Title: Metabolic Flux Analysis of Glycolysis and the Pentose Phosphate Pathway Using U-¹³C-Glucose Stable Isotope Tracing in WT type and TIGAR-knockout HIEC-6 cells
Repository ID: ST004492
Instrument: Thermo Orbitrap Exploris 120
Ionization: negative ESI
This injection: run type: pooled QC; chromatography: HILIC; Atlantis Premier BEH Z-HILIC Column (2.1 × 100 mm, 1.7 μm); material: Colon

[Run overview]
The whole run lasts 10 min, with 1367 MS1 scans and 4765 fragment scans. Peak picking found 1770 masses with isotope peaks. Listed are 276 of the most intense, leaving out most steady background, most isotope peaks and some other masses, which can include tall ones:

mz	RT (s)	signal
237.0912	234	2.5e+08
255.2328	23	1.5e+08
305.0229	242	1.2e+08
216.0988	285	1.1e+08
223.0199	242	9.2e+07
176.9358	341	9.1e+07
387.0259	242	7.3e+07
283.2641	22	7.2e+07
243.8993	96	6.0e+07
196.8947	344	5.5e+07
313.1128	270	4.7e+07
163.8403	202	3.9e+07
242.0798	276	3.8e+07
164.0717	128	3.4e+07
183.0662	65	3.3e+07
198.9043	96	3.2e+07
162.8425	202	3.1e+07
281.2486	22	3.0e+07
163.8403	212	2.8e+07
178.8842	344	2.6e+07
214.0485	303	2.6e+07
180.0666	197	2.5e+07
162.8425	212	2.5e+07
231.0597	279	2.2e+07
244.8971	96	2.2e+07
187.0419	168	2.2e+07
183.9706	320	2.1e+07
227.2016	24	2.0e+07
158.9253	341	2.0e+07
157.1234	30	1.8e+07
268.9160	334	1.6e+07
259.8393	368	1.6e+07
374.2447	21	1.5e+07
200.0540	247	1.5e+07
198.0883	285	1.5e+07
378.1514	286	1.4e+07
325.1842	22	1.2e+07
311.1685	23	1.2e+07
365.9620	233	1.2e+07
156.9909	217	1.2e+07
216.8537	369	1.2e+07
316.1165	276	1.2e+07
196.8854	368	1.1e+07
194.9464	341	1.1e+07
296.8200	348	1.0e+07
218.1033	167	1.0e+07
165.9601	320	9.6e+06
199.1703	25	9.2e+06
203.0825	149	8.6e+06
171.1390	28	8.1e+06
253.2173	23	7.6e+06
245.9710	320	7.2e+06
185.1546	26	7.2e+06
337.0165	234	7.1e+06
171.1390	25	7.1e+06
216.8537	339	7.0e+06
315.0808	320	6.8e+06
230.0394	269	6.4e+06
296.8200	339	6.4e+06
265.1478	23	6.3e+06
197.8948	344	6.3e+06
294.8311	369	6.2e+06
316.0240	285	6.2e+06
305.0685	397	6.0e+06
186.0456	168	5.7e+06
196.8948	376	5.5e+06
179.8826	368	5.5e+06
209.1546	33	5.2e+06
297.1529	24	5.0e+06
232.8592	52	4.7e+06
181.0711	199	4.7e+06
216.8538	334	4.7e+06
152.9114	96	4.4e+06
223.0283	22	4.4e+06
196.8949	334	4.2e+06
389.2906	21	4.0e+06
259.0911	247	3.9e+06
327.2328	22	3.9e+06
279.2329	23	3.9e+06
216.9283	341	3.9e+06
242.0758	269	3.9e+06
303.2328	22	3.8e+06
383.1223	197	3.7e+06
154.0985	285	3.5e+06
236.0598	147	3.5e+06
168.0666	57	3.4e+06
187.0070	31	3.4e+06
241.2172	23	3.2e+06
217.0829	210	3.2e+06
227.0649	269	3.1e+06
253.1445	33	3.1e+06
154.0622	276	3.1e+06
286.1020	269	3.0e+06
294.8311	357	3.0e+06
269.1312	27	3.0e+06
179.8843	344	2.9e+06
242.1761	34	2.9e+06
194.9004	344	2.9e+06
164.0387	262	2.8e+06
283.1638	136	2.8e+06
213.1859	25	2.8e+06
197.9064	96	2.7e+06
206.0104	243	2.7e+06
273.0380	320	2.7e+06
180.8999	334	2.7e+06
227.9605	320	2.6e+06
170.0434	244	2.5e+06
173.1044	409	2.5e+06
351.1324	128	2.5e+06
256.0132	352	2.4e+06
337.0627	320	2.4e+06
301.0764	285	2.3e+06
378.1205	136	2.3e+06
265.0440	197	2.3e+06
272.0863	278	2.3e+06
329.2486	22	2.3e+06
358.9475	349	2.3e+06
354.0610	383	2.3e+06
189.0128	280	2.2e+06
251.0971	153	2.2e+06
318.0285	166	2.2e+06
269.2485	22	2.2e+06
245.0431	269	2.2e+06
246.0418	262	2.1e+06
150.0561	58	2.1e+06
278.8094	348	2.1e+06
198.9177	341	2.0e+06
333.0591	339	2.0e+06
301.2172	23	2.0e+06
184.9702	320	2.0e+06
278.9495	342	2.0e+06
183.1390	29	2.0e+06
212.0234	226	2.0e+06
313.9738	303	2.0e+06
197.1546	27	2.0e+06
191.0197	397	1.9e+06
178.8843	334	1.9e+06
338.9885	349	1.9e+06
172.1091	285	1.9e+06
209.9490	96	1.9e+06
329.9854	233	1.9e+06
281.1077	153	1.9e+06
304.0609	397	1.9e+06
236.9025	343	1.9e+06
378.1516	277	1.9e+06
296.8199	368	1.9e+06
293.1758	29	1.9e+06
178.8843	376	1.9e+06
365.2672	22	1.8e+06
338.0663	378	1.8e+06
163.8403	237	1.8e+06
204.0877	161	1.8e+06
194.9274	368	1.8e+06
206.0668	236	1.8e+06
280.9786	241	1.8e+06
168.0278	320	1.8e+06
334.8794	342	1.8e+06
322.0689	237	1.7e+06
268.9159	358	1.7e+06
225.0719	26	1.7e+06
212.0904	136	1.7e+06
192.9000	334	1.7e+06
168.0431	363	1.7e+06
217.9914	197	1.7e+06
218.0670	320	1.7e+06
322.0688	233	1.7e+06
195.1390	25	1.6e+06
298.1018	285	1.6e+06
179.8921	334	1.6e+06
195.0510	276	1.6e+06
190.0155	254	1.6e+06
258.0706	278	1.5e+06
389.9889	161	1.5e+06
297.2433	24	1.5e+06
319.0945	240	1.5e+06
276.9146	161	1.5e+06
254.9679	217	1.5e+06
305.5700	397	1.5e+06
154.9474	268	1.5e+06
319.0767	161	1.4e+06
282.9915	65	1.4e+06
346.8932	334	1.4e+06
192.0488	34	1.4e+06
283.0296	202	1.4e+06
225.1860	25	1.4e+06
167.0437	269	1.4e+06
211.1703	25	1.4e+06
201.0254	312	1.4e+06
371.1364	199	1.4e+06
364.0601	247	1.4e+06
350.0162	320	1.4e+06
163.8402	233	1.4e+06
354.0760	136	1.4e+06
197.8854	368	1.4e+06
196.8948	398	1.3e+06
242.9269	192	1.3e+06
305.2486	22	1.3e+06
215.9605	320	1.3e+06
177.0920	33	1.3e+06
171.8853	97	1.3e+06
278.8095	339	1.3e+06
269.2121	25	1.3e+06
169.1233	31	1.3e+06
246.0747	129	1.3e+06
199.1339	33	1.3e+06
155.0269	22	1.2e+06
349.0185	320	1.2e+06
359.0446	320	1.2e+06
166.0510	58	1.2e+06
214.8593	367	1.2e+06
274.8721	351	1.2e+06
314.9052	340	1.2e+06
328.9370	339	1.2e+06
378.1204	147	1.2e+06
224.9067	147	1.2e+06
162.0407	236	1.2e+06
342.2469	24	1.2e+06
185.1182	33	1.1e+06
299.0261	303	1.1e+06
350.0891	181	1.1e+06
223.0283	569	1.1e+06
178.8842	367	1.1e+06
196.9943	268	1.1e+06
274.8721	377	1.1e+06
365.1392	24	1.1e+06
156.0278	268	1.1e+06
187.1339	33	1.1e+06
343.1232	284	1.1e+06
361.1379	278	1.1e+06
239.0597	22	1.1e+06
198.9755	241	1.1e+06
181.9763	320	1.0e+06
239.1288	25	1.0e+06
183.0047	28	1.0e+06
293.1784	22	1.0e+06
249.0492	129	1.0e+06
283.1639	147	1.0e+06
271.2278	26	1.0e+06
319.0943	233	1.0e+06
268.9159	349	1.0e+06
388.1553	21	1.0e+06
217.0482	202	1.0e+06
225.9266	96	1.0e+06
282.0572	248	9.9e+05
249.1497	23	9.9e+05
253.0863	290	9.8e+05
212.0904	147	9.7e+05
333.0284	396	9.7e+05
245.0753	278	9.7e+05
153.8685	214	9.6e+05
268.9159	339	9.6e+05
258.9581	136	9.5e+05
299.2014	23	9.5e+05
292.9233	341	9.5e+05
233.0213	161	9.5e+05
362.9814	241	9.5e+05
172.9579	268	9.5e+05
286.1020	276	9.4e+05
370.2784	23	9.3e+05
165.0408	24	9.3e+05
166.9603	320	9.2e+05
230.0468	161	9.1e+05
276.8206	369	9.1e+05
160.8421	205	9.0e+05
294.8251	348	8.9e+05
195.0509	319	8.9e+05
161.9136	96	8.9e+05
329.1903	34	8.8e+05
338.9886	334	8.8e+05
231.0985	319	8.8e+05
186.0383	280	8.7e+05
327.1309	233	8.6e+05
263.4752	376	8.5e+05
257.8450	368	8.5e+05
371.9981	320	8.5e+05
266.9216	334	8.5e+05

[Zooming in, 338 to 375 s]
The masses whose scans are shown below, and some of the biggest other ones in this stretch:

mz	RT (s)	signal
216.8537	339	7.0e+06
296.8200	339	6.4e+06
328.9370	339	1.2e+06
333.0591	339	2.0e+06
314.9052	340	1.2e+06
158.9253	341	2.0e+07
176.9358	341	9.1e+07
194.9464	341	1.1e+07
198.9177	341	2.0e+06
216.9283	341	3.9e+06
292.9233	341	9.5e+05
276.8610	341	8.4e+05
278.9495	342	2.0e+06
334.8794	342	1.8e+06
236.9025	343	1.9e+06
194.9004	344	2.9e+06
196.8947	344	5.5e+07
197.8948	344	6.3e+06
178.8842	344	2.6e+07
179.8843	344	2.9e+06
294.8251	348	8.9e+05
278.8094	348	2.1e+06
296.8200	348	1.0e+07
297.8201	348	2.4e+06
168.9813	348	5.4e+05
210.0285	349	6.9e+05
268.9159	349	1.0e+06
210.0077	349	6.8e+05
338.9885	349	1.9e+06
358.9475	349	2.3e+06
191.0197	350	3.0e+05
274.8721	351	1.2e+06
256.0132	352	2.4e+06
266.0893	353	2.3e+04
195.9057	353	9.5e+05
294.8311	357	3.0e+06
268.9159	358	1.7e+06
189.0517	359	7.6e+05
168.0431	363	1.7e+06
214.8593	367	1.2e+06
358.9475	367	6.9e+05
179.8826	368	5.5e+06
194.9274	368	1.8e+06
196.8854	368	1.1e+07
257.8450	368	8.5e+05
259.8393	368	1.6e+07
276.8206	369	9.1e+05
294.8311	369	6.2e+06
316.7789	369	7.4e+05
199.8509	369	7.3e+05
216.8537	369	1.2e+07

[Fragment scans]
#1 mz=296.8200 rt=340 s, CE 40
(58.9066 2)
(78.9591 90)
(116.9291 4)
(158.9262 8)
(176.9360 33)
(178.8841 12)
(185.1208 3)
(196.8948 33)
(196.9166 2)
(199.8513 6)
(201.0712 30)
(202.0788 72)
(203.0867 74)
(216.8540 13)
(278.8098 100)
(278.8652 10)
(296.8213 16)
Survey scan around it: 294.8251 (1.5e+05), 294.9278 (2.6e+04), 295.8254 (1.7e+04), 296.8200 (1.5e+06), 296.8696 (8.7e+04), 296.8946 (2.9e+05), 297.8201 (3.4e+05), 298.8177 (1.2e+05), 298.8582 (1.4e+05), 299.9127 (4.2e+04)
Likely inorganic or metal-containing ion. Confidence 0.80.

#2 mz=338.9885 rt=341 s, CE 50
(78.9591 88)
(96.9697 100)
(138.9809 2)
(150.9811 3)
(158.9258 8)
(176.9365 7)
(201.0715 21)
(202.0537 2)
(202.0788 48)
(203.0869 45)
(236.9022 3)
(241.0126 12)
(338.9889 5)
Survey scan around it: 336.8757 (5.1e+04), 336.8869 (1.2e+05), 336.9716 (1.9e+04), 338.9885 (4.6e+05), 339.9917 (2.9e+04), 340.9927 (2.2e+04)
Ion formula probably C6H13O12P2-. Confidence 0.54.
Candidates for C6H14O12P2 [M-H]-, with the chance of each: 1,6-di-O-phosphono-fructose, O=C(COP(=O)(O)O)C(O)C(O)C(O)COP(=O)(O)O, p=0.45; not listed, p=0.55
Annotated peaks: 78.9591: O3P-; 96.9697: H2O4P-; 241.0126: C6H10O8P- (loss of H3PO4); 338.9889: C6H13O12P2- (precursor)

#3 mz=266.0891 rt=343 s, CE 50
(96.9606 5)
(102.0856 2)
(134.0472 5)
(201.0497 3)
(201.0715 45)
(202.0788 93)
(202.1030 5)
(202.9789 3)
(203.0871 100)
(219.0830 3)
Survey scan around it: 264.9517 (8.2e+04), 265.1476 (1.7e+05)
Ion formula probably C10H12N5O4-. Some main peaks are unassigned, so the spectrum may be mixed.

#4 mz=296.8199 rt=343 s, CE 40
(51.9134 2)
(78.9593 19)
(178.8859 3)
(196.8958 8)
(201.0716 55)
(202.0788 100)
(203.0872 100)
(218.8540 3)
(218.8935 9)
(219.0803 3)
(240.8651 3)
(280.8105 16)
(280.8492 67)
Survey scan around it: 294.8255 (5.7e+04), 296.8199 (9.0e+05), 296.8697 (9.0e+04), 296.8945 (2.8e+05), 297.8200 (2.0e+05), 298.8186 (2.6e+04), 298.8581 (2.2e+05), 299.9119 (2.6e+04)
Likely inorganic or metal-containing ion. A better scan would help confirm this. Confidence 0.78.

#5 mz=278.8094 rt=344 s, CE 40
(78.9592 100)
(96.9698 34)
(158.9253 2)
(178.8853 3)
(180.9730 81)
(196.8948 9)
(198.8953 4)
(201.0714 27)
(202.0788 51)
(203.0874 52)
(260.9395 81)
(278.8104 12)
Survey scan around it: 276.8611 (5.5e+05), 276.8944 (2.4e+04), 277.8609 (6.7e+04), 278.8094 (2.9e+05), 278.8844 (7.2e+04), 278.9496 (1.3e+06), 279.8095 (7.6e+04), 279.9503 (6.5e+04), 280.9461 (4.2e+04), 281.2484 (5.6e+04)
Likely inorganic or metal-containing ion. Confidence 0.65. The spectrum may be mixed.

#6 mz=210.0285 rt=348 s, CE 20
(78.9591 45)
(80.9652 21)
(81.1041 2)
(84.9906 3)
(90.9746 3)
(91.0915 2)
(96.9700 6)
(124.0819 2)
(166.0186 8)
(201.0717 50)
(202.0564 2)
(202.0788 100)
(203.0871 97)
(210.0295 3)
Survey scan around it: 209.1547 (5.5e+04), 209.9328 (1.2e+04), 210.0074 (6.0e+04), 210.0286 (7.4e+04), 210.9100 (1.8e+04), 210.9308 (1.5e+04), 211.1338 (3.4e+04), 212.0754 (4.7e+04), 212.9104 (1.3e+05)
The ion is C4H9N3O5P-. Some main peaks are unassigned, so the spectrum may be mixed.

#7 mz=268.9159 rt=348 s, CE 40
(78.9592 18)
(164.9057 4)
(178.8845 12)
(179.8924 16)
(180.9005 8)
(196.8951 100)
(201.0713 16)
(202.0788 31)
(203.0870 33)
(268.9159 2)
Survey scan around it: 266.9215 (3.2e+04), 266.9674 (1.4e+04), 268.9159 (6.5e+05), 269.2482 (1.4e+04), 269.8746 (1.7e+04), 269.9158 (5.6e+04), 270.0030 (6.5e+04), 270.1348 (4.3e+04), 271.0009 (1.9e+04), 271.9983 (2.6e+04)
Likely inorganic or metal-containing ion. Confidence 0.80.

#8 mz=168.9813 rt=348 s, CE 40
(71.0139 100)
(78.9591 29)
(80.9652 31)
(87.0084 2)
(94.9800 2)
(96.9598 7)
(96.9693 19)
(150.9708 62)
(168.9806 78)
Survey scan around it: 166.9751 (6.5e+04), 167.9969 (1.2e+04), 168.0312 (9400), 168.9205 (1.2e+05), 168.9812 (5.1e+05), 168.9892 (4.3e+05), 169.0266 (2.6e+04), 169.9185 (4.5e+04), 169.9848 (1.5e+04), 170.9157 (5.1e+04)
[M-H]- of C3H6O6S, probably 3-sulfolactic acid, O=C(O)C(O)CS(=O)(=O)O. Confidence 0.76. The spectrum may be mixed.
Candidates for C3H6O6S [M-H]-, with the chance of each: 3-sulfolactic acid, O=C(O)C(O)CS(=O)(=O)O, p=0.76; not listed, p=0.24
Annotated peaks: 71.0139: C3H3O2- (loss of H2O4S); 80.9652: HO3S- (loss of C3H4O3); 96.9598: HO4S- (loss of C3H4O2); 150.9708: C3H3O5S- (loss of H2O); 168.9806: C3H5O6S- (precursor)

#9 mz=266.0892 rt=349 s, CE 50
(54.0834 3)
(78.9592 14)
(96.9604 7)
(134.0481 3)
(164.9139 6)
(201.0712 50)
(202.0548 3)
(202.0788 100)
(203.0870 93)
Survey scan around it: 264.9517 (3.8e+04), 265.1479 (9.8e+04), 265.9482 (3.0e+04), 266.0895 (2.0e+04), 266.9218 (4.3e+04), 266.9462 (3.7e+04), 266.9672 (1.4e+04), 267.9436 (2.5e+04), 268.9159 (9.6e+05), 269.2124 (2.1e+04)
Ion formula probably C10H12N5O4-. Some main peaks are unassigned, so the spectrum may be mixed. The spectrum may be mixed.

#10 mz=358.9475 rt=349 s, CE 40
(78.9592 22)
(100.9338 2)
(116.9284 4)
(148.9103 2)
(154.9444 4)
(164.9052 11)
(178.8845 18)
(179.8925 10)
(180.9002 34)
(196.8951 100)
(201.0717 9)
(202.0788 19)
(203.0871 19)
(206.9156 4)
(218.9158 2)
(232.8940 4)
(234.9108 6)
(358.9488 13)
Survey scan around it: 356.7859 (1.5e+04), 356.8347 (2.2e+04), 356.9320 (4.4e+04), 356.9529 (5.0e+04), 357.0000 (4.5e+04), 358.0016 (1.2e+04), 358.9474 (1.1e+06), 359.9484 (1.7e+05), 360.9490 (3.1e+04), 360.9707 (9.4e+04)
Likely inorganic or metal-containing ion. Confidence 0.80.

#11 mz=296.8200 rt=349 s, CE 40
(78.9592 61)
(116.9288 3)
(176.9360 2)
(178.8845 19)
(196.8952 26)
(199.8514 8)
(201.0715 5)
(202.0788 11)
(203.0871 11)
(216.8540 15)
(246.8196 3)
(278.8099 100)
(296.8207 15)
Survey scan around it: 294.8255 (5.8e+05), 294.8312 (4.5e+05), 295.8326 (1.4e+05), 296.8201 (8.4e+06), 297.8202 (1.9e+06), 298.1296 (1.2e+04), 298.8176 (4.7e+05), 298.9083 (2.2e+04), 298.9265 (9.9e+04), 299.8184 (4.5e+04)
Likely inorganic or metal-containing ion. Confidence 0.80.

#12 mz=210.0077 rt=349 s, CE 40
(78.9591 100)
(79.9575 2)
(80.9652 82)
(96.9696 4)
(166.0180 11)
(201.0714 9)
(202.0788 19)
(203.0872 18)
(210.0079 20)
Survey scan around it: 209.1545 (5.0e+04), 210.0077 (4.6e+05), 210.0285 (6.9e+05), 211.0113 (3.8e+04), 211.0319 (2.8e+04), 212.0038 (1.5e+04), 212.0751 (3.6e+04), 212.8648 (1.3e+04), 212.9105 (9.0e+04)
Mass differences fit C5H7NO3 to 80.9652. The spectrum may be mixed.

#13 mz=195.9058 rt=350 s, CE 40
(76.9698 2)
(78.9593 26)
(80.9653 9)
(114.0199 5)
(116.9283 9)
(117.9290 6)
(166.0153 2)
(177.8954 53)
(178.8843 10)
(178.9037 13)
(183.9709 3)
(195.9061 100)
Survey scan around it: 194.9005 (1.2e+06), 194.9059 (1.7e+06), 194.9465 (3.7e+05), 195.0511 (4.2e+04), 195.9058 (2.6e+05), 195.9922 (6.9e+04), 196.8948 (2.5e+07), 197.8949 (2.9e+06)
Likely inorganic or metal-containing ion. Confidence 0.80.

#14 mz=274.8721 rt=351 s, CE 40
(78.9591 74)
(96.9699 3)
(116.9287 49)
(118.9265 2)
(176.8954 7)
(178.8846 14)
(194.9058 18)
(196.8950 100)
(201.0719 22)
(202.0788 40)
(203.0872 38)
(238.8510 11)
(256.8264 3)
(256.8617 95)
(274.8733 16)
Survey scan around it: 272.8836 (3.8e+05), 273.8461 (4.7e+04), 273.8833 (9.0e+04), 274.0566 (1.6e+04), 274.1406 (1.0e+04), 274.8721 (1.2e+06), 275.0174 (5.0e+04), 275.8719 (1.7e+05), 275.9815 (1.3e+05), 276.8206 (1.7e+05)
Likely inorganic or metal-containing ion. Confidence 0.80.

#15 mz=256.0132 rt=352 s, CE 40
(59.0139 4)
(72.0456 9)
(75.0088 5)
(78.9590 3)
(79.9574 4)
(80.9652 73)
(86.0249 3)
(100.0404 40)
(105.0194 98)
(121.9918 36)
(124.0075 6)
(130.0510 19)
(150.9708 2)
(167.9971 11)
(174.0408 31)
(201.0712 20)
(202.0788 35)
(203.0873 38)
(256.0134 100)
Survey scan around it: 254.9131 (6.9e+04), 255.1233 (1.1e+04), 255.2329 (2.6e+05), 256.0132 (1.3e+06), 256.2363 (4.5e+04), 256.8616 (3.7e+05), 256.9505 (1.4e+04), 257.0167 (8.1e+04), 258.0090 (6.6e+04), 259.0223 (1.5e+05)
Ranked ion formulas (unconfirmed): C6H10NO8S-, score 0.89. If right, neutral C6H11NO8S, [M-H]-. Under C6H10NO8S-: assigned ions: 174.0408 C6H8NO5-, 167.9971 C3H6NO5S-, 130.0510 C5H8NO3-, 124.0075 C2H6NO3S-, 121.9918 C2H4NO3S-, 105.0194 C3H5O4-, 100.0404 C4H6NO2-, 80.9652 HO3S-, 75.0088 C2H3O3-, 72.0456 C3H6NO-.

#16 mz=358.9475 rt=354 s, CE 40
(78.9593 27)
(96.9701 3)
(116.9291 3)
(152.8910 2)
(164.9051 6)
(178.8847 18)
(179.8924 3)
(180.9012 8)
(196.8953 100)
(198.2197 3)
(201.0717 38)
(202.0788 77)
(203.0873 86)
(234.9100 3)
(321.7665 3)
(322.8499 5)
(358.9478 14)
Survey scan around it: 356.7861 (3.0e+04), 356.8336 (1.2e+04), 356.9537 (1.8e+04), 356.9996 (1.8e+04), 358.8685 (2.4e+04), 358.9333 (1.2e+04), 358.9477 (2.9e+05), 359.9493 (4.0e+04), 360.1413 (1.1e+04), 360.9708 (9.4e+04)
Likely inorganic or metal-containing ion. Confidence 0.80.

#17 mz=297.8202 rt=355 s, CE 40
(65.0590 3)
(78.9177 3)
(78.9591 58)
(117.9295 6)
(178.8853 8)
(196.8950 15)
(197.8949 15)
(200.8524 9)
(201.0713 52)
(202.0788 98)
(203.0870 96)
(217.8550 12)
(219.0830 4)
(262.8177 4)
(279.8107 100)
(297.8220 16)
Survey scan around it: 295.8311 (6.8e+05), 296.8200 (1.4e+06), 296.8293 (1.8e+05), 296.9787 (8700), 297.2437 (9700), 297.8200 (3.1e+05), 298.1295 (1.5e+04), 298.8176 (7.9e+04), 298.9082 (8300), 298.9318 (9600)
Mass differences fit H2O to 279.8107, HPO3 to 217.8550.

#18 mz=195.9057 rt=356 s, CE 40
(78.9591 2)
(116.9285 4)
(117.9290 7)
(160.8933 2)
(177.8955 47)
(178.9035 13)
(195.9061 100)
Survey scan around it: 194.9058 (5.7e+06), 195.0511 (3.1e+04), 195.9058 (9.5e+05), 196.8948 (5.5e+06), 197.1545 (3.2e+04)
Likely inorganic or metal-containing ion. Confidence 0.80.

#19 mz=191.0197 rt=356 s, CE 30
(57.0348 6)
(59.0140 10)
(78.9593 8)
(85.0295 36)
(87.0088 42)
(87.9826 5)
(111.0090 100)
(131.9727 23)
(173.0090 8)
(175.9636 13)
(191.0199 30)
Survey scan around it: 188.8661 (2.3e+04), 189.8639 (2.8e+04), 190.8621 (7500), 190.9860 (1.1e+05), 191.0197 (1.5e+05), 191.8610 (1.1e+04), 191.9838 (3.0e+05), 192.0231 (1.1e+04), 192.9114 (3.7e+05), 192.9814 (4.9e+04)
[M-H]- of C6H8O7, probably Citric acid, O=C(O)CC(O)(CC(=O)O)C(=O)O. Confidence 0.73. Class: Carboxylic acids and derivatives.
Candidates for C6H8O7 [M-H]-, with the chance of each: Citric acid, O=C(O)CC(O)(CC(=O)O)C(=O)O, p=0.73; not listed, p=0.27
Annotated peaks: 57.0348: C3H5O-; 59.0140: C2H3O2- acetate or sugar cross-ring ion; 85.0295: C4H5O2-; 87.0088: C3H3O3-; 111.0090: C5H3O3- (loss of CH4O4); 173.0090: C6H5O6- (loss of H2O); 191.0199: C6H7O7- (precursor)

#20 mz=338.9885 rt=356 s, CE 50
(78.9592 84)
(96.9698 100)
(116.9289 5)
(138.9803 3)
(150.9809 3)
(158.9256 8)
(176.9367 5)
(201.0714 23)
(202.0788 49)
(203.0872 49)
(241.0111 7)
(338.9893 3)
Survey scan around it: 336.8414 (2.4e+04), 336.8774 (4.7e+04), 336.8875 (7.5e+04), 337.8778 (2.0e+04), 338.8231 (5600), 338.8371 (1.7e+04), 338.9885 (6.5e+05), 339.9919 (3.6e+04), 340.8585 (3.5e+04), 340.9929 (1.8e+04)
Ion formula probably C6H13O12P2-. Confidence 0.54.
Candidates for C6H14O12P2 [M-H]-, with the chance of each: 1,6-di-O-phosphono-fructose, O=C(COP(=O)(O)O)C(O)C(O)C(O)COP(=O)(O)O, p=0.45; not listed, p=0.55
Annotated peaks: 78.9592: O3P-; 96.9698: H2O4P-; 241.0111: C6H10O8P- (loss of H3PO4); 338.9893: C6H13O12P2- (precursor)

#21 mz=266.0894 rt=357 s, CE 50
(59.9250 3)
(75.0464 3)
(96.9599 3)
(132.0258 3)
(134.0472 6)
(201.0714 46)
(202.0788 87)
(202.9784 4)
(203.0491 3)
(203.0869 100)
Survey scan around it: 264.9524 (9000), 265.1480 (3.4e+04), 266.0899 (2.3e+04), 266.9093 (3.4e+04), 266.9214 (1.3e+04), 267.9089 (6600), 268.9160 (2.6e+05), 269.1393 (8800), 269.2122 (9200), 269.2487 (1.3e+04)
Ion formula probably C10H12N5O4-. Some main peaks are unassigned, so the spectrum may be mixed.

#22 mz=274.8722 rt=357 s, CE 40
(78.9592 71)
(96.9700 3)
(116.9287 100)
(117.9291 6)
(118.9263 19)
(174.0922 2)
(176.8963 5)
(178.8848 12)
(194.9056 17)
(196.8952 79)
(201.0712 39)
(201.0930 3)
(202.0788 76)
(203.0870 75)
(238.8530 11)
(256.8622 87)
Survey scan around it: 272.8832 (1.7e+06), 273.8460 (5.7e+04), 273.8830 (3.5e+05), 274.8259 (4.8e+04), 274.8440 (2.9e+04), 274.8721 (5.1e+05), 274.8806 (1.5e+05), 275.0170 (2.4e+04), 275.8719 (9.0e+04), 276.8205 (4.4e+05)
Likely inorganic or metal-containing ion. Confidence 0.80.

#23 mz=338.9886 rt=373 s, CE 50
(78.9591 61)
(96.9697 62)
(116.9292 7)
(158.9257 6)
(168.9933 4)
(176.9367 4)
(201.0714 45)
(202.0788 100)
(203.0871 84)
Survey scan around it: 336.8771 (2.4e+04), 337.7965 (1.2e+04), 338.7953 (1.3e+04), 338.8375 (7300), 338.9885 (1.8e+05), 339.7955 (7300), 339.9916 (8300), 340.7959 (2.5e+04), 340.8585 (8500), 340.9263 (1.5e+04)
Ion formula probably C6H13O12P2-. Some main peaks are unassigned, so the spectrum may be mixed.

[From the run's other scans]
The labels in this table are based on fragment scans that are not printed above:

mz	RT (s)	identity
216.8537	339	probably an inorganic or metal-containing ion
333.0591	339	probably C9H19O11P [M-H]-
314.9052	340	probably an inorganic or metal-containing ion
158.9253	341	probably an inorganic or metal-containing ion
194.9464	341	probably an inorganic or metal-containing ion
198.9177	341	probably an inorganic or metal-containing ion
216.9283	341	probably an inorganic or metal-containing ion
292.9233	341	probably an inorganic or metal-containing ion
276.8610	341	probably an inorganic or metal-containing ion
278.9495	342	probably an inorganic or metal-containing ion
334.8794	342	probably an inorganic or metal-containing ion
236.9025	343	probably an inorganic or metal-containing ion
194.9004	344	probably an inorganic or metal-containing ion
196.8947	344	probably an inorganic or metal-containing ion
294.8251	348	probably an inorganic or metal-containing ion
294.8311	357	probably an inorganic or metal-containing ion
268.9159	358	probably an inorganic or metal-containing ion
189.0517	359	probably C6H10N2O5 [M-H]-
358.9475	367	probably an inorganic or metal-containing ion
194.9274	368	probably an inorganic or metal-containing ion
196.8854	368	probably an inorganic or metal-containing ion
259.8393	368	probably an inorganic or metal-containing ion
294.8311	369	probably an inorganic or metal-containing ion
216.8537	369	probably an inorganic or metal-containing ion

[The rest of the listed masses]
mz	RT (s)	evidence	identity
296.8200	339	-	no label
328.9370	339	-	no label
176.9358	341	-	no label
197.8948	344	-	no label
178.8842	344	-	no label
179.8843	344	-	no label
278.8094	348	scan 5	probably an inorganic or metal-containing ion
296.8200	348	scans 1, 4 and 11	probably an inorganic or metal-containing ion
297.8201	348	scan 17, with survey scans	probably an isotope peak of 296.8200
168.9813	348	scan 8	likely 3-sulfolactic acid, C3H6O6S [M-H]- (the spectrum may be mixed)
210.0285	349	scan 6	probably C4H9N3O5P- (the spectrum may be mixed)
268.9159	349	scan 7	probably an inorganic or metal-containing ion
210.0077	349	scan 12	no label
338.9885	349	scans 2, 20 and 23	tentatively C6H13O12P2-
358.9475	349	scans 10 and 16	probably an inorganic or metal-containing ion
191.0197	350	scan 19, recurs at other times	likely Citric acid, C6H8O7 [M-H]- (perhaps background, or a peak's tail)
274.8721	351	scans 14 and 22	probably an inorganic or metal-containing ion
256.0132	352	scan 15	no label
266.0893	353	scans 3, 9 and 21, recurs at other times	tentatively C10H12N5O4- (the spectrum may be mixed) (perhaps background, or a peak's tail)
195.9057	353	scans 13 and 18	probably an inorganic or metal-containing ion
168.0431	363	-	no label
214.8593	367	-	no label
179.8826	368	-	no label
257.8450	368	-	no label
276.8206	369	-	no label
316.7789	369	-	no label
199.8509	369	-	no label